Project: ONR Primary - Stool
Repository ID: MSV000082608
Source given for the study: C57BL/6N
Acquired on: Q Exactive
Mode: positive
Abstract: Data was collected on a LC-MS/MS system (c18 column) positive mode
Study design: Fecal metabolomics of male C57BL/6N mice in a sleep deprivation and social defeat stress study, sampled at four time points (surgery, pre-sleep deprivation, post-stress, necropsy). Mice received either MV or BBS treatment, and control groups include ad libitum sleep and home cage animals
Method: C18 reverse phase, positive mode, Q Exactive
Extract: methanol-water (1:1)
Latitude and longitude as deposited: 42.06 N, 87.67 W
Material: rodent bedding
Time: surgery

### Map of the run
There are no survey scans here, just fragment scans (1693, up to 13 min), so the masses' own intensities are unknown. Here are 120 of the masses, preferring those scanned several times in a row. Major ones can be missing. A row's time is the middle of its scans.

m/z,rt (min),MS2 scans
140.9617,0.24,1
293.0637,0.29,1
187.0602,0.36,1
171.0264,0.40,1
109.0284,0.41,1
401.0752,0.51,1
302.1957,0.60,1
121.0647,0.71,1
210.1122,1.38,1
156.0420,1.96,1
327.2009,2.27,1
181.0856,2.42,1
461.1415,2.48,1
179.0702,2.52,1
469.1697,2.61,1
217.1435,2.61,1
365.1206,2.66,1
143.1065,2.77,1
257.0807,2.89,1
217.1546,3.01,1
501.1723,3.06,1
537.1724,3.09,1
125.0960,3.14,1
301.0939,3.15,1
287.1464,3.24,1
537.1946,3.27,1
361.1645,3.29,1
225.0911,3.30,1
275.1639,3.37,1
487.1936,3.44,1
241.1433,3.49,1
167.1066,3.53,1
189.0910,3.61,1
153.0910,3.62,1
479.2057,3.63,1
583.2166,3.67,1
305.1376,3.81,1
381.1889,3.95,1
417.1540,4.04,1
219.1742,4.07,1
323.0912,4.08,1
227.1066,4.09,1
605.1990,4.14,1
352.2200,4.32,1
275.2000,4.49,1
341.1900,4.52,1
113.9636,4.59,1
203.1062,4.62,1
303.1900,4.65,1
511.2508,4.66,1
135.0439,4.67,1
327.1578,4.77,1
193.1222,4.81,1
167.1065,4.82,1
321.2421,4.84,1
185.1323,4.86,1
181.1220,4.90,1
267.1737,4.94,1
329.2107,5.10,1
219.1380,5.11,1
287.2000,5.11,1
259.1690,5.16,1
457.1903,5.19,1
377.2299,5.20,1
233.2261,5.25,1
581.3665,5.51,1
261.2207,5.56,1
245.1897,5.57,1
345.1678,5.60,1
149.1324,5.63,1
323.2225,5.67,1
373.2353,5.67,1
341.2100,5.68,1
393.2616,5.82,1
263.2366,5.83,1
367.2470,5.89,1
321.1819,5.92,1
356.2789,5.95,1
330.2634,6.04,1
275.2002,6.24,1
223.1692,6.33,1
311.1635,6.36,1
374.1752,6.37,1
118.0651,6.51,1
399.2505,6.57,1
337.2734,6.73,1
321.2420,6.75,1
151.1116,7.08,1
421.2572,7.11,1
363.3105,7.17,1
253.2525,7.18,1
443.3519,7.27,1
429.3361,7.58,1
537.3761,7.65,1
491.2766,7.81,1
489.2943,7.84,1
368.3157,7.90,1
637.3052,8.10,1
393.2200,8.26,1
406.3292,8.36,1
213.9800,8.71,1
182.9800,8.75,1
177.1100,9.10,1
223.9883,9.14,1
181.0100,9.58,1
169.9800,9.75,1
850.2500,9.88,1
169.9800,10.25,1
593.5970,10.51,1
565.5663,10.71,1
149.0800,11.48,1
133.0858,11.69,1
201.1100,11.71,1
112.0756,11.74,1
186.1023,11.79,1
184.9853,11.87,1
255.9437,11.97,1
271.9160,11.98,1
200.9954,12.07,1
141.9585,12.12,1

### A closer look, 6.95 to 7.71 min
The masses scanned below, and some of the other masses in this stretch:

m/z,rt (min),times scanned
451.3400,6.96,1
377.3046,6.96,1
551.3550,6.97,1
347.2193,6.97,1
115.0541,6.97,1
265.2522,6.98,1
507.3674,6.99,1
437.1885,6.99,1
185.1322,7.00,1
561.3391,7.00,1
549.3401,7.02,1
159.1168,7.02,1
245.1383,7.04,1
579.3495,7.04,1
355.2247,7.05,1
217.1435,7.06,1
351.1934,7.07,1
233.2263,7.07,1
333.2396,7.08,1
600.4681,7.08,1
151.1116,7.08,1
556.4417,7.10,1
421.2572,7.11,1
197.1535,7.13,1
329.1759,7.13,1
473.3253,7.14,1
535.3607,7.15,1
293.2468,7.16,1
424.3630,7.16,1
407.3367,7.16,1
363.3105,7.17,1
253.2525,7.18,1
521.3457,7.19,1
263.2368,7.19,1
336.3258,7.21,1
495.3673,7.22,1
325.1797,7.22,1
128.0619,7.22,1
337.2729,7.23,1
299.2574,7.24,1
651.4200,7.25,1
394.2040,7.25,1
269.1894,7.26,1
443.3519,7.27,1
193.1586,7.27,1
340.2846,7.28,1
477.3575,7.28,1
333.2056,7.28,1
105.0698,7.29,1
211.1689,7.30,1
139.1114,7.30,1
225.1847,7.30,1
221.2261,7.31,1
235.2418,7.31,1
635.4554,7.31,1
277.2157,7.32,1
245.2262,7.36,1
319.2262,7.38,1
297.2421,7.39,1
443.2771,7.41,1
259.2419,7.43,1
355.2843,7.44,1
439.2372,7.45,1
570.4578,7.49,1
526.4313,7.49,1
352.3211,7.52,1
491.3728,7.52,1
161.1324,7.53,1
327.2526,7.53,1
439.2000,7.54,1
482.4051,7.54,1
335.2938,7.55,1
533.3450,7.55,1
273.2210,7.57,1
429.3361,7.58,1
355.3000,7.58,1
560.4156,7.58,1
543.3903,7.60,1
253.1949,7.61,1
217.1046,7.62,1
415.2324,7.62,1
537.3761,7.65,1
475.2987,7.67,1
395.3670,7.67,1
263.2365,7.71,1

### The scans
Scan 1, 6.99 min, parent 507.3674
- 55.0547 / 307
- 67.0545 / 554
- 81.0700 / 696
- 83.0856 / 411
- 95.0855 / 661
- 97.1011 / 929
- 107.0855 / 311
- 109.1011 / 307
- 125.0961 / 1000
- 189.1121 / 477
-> Ion formula C30H51O6+; adduct and structure open. Confidence 0.98.
Peaks: m/z 189.1121 C9H17O4+; m/z 125.0961 C8H13O+; m/z 109.1011 C8H13+; m/z 107.0855 C8H11+; m/z 97.1011 C7H13+; m/z 95.0855 C7H11+; m/z 83.0856 C6H11+; m/z 81.0700 C6H9+; m/z 67.0545 C5H7+; m/z 55.0547 C4H7+

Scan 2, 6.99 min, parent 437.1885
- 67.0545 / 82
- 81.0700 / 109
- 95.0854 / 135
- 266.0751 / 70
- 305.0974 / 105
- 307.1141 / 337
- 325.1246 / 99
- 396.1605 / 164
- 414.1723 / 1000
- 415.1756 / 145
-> By mass alone: 95.0854 C7H11+, 81.0700 C6H9+, 67.0545 C5H7+.

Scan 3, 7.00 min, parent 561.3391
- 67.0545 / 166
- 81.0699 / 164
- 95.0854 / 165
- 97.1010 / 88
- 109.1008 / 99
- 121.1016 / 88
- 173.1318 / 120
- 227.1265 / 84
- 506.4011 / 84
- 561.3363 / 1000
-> Ion formula probably C30H50NaO8+. Confidence 0.74.
Peaks: m/z 561.3363 C30H50NaO8+ precursor; m/z 173.1318 C13H17+; m/z 121.1016 C9H13+; m/z 109.1008 C8H13+; m/z 97.1010 C7H13+; m/z 95.0854 C7H11+; m/z 81.0699 C6H9+; m/z 67.0545 C5H7+

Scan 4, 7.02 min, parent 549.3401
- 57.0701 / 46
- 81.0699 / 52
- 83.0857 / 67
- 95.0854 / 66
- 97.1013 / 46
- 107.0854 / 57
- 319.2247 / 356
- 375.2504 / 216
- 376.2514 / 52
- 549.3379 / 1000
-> By mass alone: 107.0854 C8H11+, 97.1013 C7H13+, 95.0854 C7H11+, 83.0857 C6H11+, 81.0699 C6H9+, 57.0701 C4H9+.

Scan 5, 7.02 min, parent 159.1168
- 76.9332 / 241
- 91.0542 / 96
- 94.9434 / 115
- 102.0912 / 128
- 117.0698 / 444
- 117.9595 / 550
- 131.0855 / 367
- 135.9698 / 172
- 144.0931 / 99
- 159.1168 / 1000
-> Ion formula C12H15+; adduct and structure open.

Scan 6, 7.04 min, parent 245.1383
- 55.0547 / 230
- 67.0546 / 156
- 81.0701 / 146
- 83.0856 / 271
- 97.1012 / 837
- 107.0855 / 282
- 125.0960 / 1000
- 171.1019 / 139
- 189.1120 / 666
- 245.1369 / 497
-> Ion formula C12H21O5+; adduct and structure open. Confidence 1.00.
Peaks: m/z 245.1369 C12H21O5+ precursor; m/z 189.1120 C9H17O4+ (C3H4O lost); m/z 171.1019 C9H15O3+ (C3H6O2 lost); m/z 125.0960 C8H13O+; m/z 107.0855 C8H11+; m/z 97.1012 C7H13+; m/z 83.0856 C6H11+; m/z 81.0701 C6H9+; m/z 67.0546 C5H7+; m/z 55.0547 C4H7+

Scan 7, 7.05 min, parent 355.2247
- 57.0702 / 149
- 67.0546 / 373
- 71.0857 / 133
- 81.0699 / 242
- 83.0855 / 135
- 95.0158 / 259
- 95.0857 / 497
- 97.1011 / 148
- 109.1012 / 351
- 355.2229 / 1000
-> By mass alone: 109.1012 C8H13+, 97.1011 C7H13+, 95.0857 C7H11+, 83.0855 C6H11+, 81.0699 C6H9+, 71.0857 C5H11+, 67.0546 C5H7+, 57.0702 C4H9+. Ranked ion formulas (unconfirmed): C21H32NaO3+, score 0.15.

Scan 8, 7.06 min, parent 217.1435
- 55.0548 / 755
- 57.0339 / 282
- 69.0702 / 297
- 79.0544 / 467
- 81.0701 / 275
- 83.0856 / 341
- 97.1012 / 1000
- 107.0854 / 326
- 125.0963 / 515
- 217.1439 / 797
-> Tentatively the lipid MG 8:0;O (C11H22O5, [M+H-H2O]+). Confidence 0.77.
Peaks: m/z 217.1439 C11H21O4+ precursor; m/z 125.0963 C8H13O+ (C3H8O3 lost); m/z 107.0854 C8H11+; m/z 97.1012 C7H13+; m/z 83.0856 C6H11+; m/z 81.0701 C6H9+; m/z 79.0544 C6H7+; m/z 69.0702 C5H9+; m/z 57.0339 C3H5O+; m/z 55.0548 C4H7+

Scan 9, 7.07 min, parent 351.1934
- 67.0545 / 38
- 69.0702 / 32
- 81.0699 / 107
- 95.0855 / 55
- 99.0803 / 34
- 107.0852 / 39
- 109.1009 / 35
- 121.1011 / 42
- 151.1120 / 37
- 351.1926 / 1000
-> Ion formula probably C21H28NaO3+. This ion alone may not settle the call. Confidence 0.59.
Peaks: m/z 351.1926 C21H28NaO3+ precursor; m/z 151.1120 C10H15O+; m/z 121.1011 C9H13+; m/z 109.1009 C8H13+; m/z 107.0852 C8H11+; m/z 99.0803 C6H11O+; m/z 95.0855 C7H11+; m/z 81.0699 C6H9+; m/z 69.0702 C5H9+; m/z 67.0545 C5H7+

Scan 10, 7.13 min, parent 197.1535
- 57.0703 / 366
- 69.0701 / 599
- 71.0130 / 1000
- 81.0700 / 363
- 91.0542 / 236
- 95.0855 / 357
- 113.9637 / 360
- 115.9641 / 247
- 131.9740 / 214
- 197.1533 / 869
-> Ion formula C12H21O2+; adduct and structure open. Confidence 0.99.
Peaks: m/z 197.1533 C12H21O2+ precursor; m/z 95.0855 C7H11+; m/z 91.0542 C7H7+; m/z 81.0700 C6H9+; m/z 71.0130 C3H3O2+; m/z 69.0701 C5H9+; m/z 57.0703 C4H9+

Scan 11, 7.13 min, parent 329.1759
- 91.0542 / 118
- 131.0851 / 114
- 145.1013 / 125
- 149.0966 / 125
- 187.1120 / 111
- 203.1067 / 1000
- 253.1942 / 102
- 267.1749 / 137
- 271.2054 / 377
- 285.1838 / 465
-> By mass alone: 149.0966 C10H13O+, 145.1013 C11H13+, 131.0851 C10H11+, 91.0542 C7H7+.

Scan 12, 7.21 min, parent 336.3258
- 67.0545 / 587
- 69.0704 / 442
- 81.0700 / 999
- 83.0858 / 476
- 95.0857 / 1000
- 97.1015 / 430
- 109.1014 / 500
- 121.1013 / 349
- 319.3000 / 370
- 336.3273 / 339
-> Ion formula C22H42NO+; adduct and structure open. Confidence 0.99.
Peaks: m/z 336.3273 C22H42NO+ precursor; m/z 319.3000 C22H39O+ (NH3 lost); m/z 121.1013 C9H13+; m/z 109.1014 C8H13+; m/z 97.1015 C7H13+; m/z 95.0857 C7H11+; m/z 83.0858 C6H11+; m/z 81.0700 C6H9+; m/z 69.0704 C5H9+; m/z 67.0545 C5H7+

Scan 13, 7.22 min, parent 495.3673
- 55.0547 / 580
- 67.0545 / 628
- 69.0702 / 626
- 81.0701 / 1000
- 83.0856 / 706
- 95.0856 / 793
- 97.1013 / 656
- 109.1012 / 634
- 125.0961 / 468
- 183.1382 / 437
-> Ion formula probably C29H51O6+. Confidence 0.59.
Peaks: m/z 183.1382 C11H19O2+; m/z 125.0961 C8H13O+; m/z 109.1012 C8H13+; m/z 97.1013 C7H13+; m/z 95.0856 C7H11+; m/z 83.0856 C6H11+; m/z 81.0701 C6H9+; m/z 69.0702 C5H9+; m/z 67.0545 C5H7+; m/z 55.0547 C4H7+

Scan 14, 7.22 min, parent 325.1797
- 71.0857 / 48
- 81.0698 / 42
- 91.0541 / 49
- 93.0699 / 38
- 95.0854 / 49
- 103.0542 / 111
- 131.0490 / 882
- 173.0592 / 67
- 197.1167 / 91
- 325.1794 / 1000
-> Ion formula C21H25O3+; adduct and structure open. Confidence 0.99.
Peaks: m/z 325.1794 C21H25O3+ precursor; m/z 197.1167 C11H17O3+; m/z 173.0592 C11H9O2+; m/z 131.0490 C9H7O+; m/z 103.0542 C8H7+; m/z 95.0854 C7H11+; m/z 93.0699 C7H9+; m/z 91.0541 C7H7+; m/z 81.0698 C6H9+; m/z 71.0857 C5H11+

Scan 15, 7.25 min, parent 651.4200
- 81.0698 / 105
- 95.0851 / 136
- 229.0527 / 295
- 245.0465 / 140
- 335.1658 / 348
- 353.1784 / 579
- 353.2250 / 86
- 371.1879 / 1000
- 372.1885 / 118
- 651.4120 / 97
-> By mass alone: 95.0851 C7H11+, 81.0698 C6H9+.

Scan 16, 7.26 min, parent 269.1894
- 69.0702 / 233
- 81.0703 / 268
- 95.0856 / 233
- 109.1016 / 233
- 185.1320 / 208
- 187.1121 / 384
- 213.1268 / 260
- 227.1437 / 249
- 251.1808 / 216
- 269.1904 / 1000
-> Ion formula C19H25O+; adduct and structure open. Confidence 1.00.
Peaks: m/z 269.1904 C19H25O+ precursor; m/z 227.1437 C16H19O+ (C3H6 lost); m/z 213.1268 C15H17O+ (C4H8 lost); m/z 187.1121 C13H15O+ (C6H10 lost); m/z 185.1320 C14H17+ (C5H8O lost); m/z 109.1016 C8H13+; m/z 95.0856 C7H11+; m/z 81.0703 C6H9+; m/z 69.0702 C5H9+

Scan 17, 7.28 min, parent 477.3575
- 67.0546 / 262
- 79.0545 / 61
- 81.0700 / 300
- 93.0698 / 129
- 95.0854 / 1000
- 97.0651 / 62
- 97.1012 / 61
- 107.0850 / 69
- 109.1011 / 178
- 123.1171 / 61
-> Precursor ion composition C29H49O5+; no structure assigned.
Peaks: m/z 123.1171 C9H15+; m/z 109.1011 C8H13+; m/z 107.0850 C8H11+; m/z 97.1012 C7H13+; m/z 97.0651 C6H9O+; m/z 95.0854 C7H11+; m/z 93.0698 C7H9+; m/z 81.0700 C6H9+; m/z 79.0545 C6H7+; m/z 67.0546 C5H7+

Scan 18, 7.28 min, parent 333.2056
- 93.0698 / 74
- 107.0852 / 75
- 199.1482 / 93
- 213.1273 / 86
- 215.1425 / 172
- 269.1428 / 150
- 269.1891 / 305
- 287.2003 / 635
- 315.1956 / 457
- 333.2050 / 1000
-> Ion formula C20H29O4+; adduct and structure open. Confidence 1.00.
Peaks: m/z 333.2050 C20H29O4+ precursor; m/z 315.1956 C20H27O3+ (H2O lost); m/z 287.2003 C19H27O2+ (CH2O2 lost); m/z 269.1891 C19H25O+ (CH2O2 + H2O lost); m/z 215.1425 C15H19O+; m/z 213.1273 C15H17O+; m/z 199.1482 C15H19+; m/z 107.0852 C8H11+; m/z 93.0698 C7H9+

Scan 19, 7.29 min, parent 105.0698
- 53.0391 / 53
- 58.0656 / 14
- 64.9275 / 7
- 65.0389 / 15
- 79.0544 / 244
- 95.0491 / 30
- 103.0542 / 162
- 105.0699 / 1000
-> Ion formula C8H9+; adduct and structure open. Confidence 1.00.
Peaks: m/z 105.0699 C8H9+ precursor; m/z 79.0544 C6H7+ (C2H2 lost); m/z 65.0389 C5H5+ (C3H4 lost); m/z 53.0391 C4H5+ (C4H4 lost)

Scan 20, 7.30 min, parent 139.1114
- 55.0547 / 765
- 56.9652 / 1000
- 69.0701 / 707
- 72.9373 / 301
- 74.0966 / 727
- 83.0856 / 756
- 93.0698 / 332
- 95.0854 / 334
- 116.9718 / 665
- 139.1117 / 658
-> Ion formula C9H15O+; adduct and structure open. Confidence 1.00.
Peaks: m/z 139.1117 C9H15O+ precursor; m/z 95.0854 C7H11+ (C2H4O lost); m/z 93.0698 C7H9+ (C2H6O lost); m/z 83.0856 C6H11+ (C3H4O lost); m/z 69.0701 C5H9+ (C4H6O lost); m/z 55.0547 C4H7+ (C5H8O lost)
Candidates, with the chance of each: Trans,cis-2,6-Nonadienal, CCC=CCCC=CC=O as [M+H]+: 5%; 4-Hydroxynonenal, CCCCCC(O)C=CC=O as [M+H-H2O]+: 5%; 2-prop-2-enylcyclohexan-1-one, C=CCC1CCCCC1=O as [M+H]+: 3%; other: 87%

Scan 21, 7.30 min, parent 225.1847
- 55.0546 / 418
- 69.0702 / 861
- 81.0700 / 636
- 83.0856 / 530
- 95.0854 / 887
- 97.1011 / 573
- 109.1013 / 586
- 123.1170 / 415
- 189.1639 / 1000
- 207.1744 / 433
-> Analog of FA 18:2; mass difference -56.0626, -C4H8. Formula C14H24O2, [M+H]+. Reads as C4H8 fewer (shorter chain). Treat the relationship as a lead only.
Peaks: m/z 207.1744 C14H23O+ (H2O lost); m/z 189.1639 C14H21+ (2 H2O lost); m/z 123.1170 C9H15+; m/z 109.1013 C8H13+; m/z 97.1011 C7H13+; m/z 95.0854 C7H11+; m/z 83.0856 C6H11+; m/z 81.0700 C6H9+; m/z 69.0702 C5H9+; m/z 55.0546 C4H7+

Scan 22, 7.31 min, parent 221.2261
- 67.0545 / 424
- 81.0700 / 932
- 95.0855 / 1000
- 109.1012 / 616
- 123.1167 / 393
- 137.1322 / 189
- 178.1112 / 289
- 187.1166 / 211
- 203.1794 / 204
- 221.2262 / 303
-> Ion formula C16H29+; adduct and structure open. Confidence 0.99.
Peaks: m/z 221.2262 C16H29+ precursor; m/z 137.1322 C10H17+ (C6H12 lost); m/z 123.1167 C9H15+ (C7H14 lost); m/z 109.1012 C8H13+; m/z 95.0855 C7H11+; m/z 81.0700 C6H9+; m/z 67.0545 C5H7+

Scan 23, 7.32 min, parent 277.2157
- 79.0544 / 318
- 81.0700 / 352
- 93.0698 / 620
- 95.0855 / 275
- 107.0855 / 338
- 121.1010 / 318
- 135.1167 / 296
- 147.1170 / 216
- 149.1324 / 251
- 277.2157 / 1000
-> Ion formula C18H29O2+; adduct and structure open. Confidence 1.00.
Peaks: m/z 277.2157 C18H29O2+ precursor; m/z 149.1324 C11H17+; m/z 147.1170 C11H15+; m/z 135.1167 C10H15+; m/z 121.1010 C9H13+; m/z 107.0855 C8H11+; m/z 95.0855 C7H11+; m/z 93.0698 C7H9+; m/z 81.0700 C6H9+; m/z 79.0544 C6H7+

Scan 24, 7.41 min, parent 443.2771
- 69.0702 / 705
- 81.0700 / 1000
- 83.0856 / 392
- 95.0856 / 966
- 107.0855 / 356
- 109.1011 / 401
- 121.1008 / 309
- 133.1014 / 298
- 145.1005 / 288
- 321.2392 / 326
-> By mass alone: 133.1014 C10H13+, 121.1008 C9H13+, 109.1011 C8H13+, 107.0855 C8H11+, 95.0856 C7H11+, 83.0856 C6H11+, 81.0700 C6H9+, 69.0702 C5H9+.

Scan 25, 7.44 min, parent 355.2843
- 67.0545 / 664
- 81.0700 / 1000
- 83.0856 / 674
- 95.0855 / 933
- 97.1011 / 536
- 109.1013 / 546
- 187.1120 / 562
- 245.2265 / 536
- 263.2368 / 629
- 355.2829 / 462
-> Ion C21H39O4+, likely [M+H]+ of C21H38O4; structure open. Confidence 0.94.
Peaks: m/z 355.2829 C21H39O4+ precursor; m/z 263.2368 C18H31O+ (C3H8O3 lost); m/z 245.2265 C18H29+; m/z 187.1120 C13H15O+; m/z 109.1013 C8H13+; m/z 97.1011 C7H13+; m/z 95.0855 C7H11+; m/z 83.0856 C6H11+; m/z 81.0700 C6H9+; m/z 67.0545 C5H7+

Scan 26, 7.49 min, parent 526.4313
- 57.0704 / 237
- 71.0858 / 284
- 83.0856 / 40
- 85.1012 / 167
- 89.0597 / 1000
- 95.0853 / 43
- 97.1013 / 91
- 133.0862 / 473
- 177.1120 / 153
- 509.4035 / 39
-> Ion C27H60NO8+, likely [M+NH4]+ of C27H56O8; structure open. Confidence 0.95. Class: Organooxygen compounds.
Peaks: m/z 97.1013 C7H13+; m/z 95.0853 C7H11+; m/z 85.1012 C6H13+; m/z 71.0858 C5H11+; m/z 57.0704 C4H9+

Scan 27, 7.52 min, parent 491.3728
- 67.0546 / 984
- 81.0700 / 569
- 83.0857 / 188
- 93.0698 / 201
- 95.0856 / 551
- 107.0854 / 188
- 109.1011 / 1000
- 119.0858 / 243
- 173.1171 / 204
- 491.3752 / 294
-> Ion formula C30H51O5+; adduct and structure open. Confidence 0.98.
Peaks: m/z 491.3752 C30H51O5+ precursor; m/z 173.1171 C9H17O3+; m/z 119.0858 C9H11+; m/z 109.1011 C8H13+; m/z 107.0854 C8H11+; m/z 95.0856 C7H11+; m/z 93.0698 C7H9+; m/z 83.0857 C6H11+; m/z 81.0700 C6H9+; m/z 67.0546 C5H7+

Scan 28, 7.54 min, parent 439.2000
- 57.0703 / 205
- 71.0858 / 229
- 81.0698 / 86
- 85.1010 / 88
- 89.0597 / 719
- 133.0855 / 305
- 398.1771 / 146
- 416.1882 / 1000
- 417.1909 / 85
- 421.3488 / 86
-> By mass alone: 133.0855 C6H13O3+, 89.0597 C4H9O2+, 85.1010 C6H13+, 81.0698 C6H9+, 71.0858 C5H11+, 57.0703 C4H9+. Often a marker: 133.0855 (polyethylene glycol unit), 89.0597 (polyethylene glycol unit); isomers are possible.

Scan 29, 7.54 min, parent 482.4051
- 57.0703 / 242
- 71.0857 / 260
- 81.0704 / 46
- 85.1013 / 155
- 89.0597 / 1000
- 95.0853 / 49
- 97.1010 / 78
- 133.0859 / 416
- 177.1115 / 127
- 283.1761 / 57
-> Ion C25H56NO7+, likely [M+NH4]+ of C25H52O7; structure open. Confidence 0.97.
Peaks: m/z 283.1761 C12H27O7+; m/z 97.1010 C7H13+; m/z 95.0853 C7H11+; m/z 85.1013 C6H13+; m/z 81.0704 C6H9+; m/z 71.0857 C5H11+; m/z 57.0703 C4H9+

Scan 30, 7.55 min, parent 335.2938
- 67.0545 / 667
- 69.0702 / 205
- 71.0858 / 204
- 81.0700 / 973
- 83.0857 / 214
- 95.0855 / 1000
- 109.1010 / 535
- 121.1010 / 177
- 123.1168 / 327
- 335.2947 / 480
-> Ion formula C22H39O2+; adduct and structure open. Confidence 1.00.
Peaks: m/z 335.2947 C22H39O2+ precursor; m/z 123.1168 C9H15+; m/z 121.1010 C9H13+; m/z 109.1010 C8H13+; m/z 95.0855 C7H11+; m/z 83.0857 C6H11+; m/z 81.0700 C6H9+; m/z 71.0858 C5H11+; m/z 69.0702 C5H9+; m/z 67.0545 C5H7+

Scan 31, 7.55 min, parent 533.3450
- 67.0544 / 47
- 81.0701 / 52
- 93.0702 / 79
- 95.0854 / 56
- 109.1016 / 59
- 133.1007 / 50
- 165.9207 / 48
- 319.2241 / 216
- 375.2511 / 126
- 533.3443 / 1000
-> By mass alone: 133.1007 C10H13+, 109.1016 C8H13+, 95.0854 C7H11+, 93.0702 C7H9+, 81.0701 C6H9+, 67.0544 C5H7+. Ranked ion formulas (unconfirmed): C29H50NaO7+, score 0.35.

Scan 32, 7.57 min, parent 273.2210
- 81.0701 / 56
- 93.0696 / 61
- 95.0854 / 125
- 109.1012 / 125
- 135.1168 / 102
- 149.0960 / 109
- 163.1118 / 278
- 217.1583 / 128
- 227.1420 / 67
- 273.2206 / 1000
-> Ion formula C19H29O+; adduct and structure open. Confidence 1.00.
Peaks: m/z 273.2206 C19H29O+ precursor; m/z 217.1583 C15H21O+ (C4H8 lost); m/z 163.1118 C11H15O+; m/z 149.0960 C10H13O+; m/z 135.1168 C10H15+; m/z 109.1012 C8H13+; m/z 95.0854 C7H11+; m/z 93.0696 C7H9+; m/z 81.0701 C6H9+

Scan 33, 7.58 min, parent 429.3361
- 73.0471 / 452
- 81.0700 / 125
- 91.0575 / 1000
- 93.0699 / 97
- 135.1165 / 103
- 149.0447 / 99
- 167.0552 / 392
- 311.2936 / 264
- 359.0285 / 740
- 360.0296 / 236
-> Ion formula probably C28H45O3+. Much of the strong signal is not assigned to this ion.

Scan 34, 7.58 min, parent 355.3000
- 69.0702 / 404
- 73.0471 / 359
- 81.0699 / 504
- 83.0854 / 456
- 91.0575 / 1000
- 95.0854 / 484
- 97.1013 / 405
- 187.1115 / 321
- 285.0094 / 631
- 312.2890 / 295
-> By mass alone: 97.1013 C7H13+, 95.0854 C7H11+, 83.0854 C6H11+, 81.0699 C6H9+, 69.0702 C5H9+.

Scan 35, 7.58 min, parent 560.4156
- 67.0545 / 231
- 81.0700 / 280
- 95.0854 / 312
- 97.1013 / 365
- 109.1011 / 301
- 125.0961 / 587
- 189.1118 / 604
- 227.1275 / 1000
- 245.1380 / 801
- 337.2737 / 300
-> Ion formula probably C30H58NO8+.
Peaks: m/z 337.2737 C21H37O3+; m/z 245.1380 C12H21O5+; m/z 227.1275 C12H19O4+; m/z 189.1118 C9H17O4+; m/z 125.0961 C8H13O+; m/z 109.1011 C8H13+; m/z 97.1013 C7H13+; m/z 95.0854 C7H11+; m/z 81.0700 C6H9+; m/z 67.0545 C5H7+

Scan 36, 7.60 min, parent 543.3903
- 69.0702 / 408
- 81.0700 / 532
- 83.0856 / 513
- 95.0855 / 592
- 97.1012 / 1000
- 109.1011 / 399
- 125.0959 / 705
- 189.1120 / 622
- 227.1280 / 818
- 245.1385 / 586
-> Ion C30H55O8+, likely [M+H]+ of C30H54O8; structure open. Confidence 0.97.
Peaks: m/z 245.1385 C12H21O5+; m/z 227.1280 C12H19O4+; m/z 189.1120 C9H17O4+; m/z 125.0959 C8H13O+; m/z 109.1011 C8H13+; m/z 97.1012 C7H13+; m/z 95.0855 C7H11+; m/z 83.0856 C6H11+; m/z 81.0700 C6H9+; m/z 69.0702 C5H9+

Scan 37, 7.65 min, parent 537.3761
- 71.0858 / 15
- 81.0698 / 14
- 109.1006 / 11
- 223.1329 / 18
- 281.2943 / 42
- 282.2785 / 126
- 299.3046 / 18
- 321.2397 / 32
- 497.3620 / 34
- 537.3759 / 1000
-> By mass alone: 109.1006 C8H13+, 81.0698 C6H9+, 71.0858 C5H11+.

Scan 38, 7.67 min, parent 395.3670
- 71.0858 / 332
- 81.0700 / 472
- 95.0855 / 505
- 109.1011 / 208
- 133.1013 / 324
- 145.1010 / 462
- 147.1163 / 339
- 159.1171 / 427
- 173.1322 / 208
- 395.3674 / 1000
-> Ion C29H47+, likely [M+H-2H2O]+ of C29H50O2; structure open. Confidence 0.86.
Peaks: m/z 395.3674 C29H47+ precursor; m/z 173.1322 C13H17+; m/z 159.1171 C12H15+; m/z 147.1163 C11H15+; m/z 145.1010 C11H13+; m/z 133.1013 C10H13+; m/z 109.1011 C8H13+; m/z 95.0855 C7H11+; m/z 81.0700 C6H9+; m/z 71.0858 C5H11+

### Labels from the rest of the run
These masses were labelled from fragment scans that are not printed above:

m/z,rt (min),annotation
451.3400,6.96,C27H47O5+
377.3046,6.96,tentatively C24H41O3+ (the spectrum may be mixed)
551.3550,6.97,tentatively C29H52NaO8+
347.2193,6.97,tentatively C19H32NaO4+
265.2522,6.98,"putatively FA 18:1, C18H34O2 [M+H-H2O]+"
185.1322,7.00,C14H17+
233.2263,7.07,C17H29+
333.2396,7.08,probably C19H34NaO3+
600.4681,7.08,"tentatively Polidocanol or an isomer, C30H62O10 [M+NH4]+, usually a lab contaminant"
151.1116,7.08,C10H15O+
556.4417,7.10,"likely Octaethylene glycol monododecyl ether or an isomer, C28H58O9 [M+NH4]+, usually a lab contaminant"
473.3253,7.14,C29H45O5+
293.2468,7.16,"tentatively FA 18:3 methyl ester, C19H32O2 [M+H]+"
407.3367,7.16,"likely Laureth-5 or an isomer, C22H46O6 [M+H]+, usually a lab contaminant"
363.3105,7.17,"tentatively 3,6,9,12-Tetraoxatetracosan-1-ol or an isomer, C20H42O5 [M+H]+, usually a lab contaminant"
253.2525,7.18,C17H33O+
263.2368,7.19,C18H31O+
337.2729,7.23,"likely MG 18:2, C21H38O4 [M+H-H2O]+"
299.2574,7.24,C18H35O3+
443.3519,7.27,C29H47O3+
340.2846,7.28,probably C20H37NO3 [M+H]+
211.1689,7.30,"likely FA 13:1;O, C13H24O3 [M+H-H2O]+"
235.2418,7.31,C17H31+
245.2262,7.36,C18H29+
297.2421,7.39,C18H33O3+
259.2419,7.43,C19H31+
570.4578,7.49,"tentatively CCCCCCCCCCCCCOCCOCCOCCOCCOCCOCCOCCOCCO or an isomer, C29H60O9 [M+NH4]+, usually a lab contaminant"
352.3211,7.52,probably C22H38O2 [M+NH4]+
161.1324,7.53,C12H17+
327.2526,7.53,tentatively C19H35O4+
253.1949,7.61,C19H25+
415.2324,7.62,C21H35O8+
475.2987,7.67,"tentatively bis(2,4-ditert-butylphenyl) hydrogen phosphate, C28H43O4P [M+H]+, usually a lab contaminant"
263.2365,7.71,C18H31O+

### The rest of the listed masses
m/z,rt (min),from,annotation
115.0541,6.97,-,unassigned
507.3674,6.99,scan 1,C30H51O6+
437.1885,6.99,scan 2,unassigned
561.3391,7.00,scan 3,tentatively C30H50NaO8+
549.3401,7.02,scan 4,unassigned
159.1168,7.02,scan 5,probably C12H15+
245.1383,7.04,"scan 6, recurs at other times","C12H21O5+ (perhaps background, or a peak's tail)"
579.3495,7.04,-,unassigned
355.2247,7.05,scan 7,unassigned
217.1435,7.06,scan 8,"tentatively MG 8:0;O, C11H22O5 [M+H-H2O]+"
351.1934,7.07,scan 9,tentatively C21H28NaO3+
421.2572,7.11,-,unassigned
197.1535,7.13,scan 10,C12H21O2+
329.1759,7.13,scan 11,unassigned
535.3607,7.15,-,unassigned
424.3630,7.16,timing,"probably [M+NH4]+ of the molecule that gives 407.3367 (likely Laureth-5 or an isomer), usually a lab contaminant"
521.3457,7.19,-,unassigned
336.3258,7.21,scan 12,C22H42NO+
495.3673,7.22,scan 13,tentatively C29H51O6+
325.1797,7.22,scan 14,C21H25O3+
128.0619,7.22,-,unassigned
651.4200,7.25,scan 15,unassigned
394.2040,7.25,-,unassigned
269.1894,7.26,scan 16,C19H25O+
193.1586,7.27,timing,probably [M+H-2H2O]+ of the molecule that gives 211.1689 (likely FA 13:1;O)
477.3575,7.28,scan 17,C29H49O5+
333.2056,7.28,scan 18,C20H29O4+
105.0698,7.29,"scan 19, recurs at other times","C8H9+ (perhaps background, or a peak's tail)"
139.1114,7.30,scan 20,C9H15O+
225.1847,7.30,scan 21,probably C14H24O2 [M+H]+
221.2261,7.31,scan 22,C16H29+
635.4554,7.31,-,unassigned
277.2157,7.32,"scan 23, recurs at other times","C18H29O2+ (perhaps background, or a peak's tail)"
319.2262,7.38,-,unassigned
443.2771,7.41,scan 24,unassigned
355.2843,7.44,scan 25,probably C21H38O4 [M+H]+
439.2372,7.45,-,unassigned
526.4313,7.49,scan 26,probably C27H56O8 [M+NH4]+
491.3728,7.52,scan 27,C30H51O5+
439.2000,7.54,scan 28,unassigned
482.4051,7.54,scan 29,probably C25H52O7 [M+NH4]+
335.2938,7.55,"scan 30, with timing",probably [M+H]+ of the molecule that gives 352.3211 (C22H38O2)
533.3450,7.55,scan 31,unassigned
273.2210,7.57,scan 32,C19H29O+
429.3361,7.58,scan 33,tentatively C28H45O3+ (the spectrum may be mixed)
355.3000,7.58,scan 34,unassigned
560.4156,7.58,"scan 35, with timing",probably [M+NH4]+ of the molecule that gives 543.3903 (C30H54O8)
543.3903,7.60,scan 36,probably C30H54O8 [M+H]+
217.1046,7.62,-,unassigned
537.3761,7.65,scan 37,unassigned
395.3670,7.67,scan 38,probably C29H50O2 [M+H-2H2O]+

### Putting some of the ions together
- At 7.16 min, 2 masses probably come from one molecule, likely Laureth-5 or an isomer (C22H46O6), usually a lab contaminant: 407.3367 [M+H]+ and 424.3630 [M+NH4]+.
- At 7.30 min, 2 masses probably come from one molecule, likely FA 13:1;O (C13H24O3): 211.1689 [M+H-H2O]+ and 193.1586 [M+H-2H2O]+.
- At 7.52 min, 2 masses probably come from one molecule, C22H38O2: 352.3211 [M+NH4]+ and 335.2938 [M+H]+.
- At 7.60 min, 2 masses probably come from one molecule, C30H54O8: 543.3903 [M+H]+ and 560.4156 [M+NH4]+.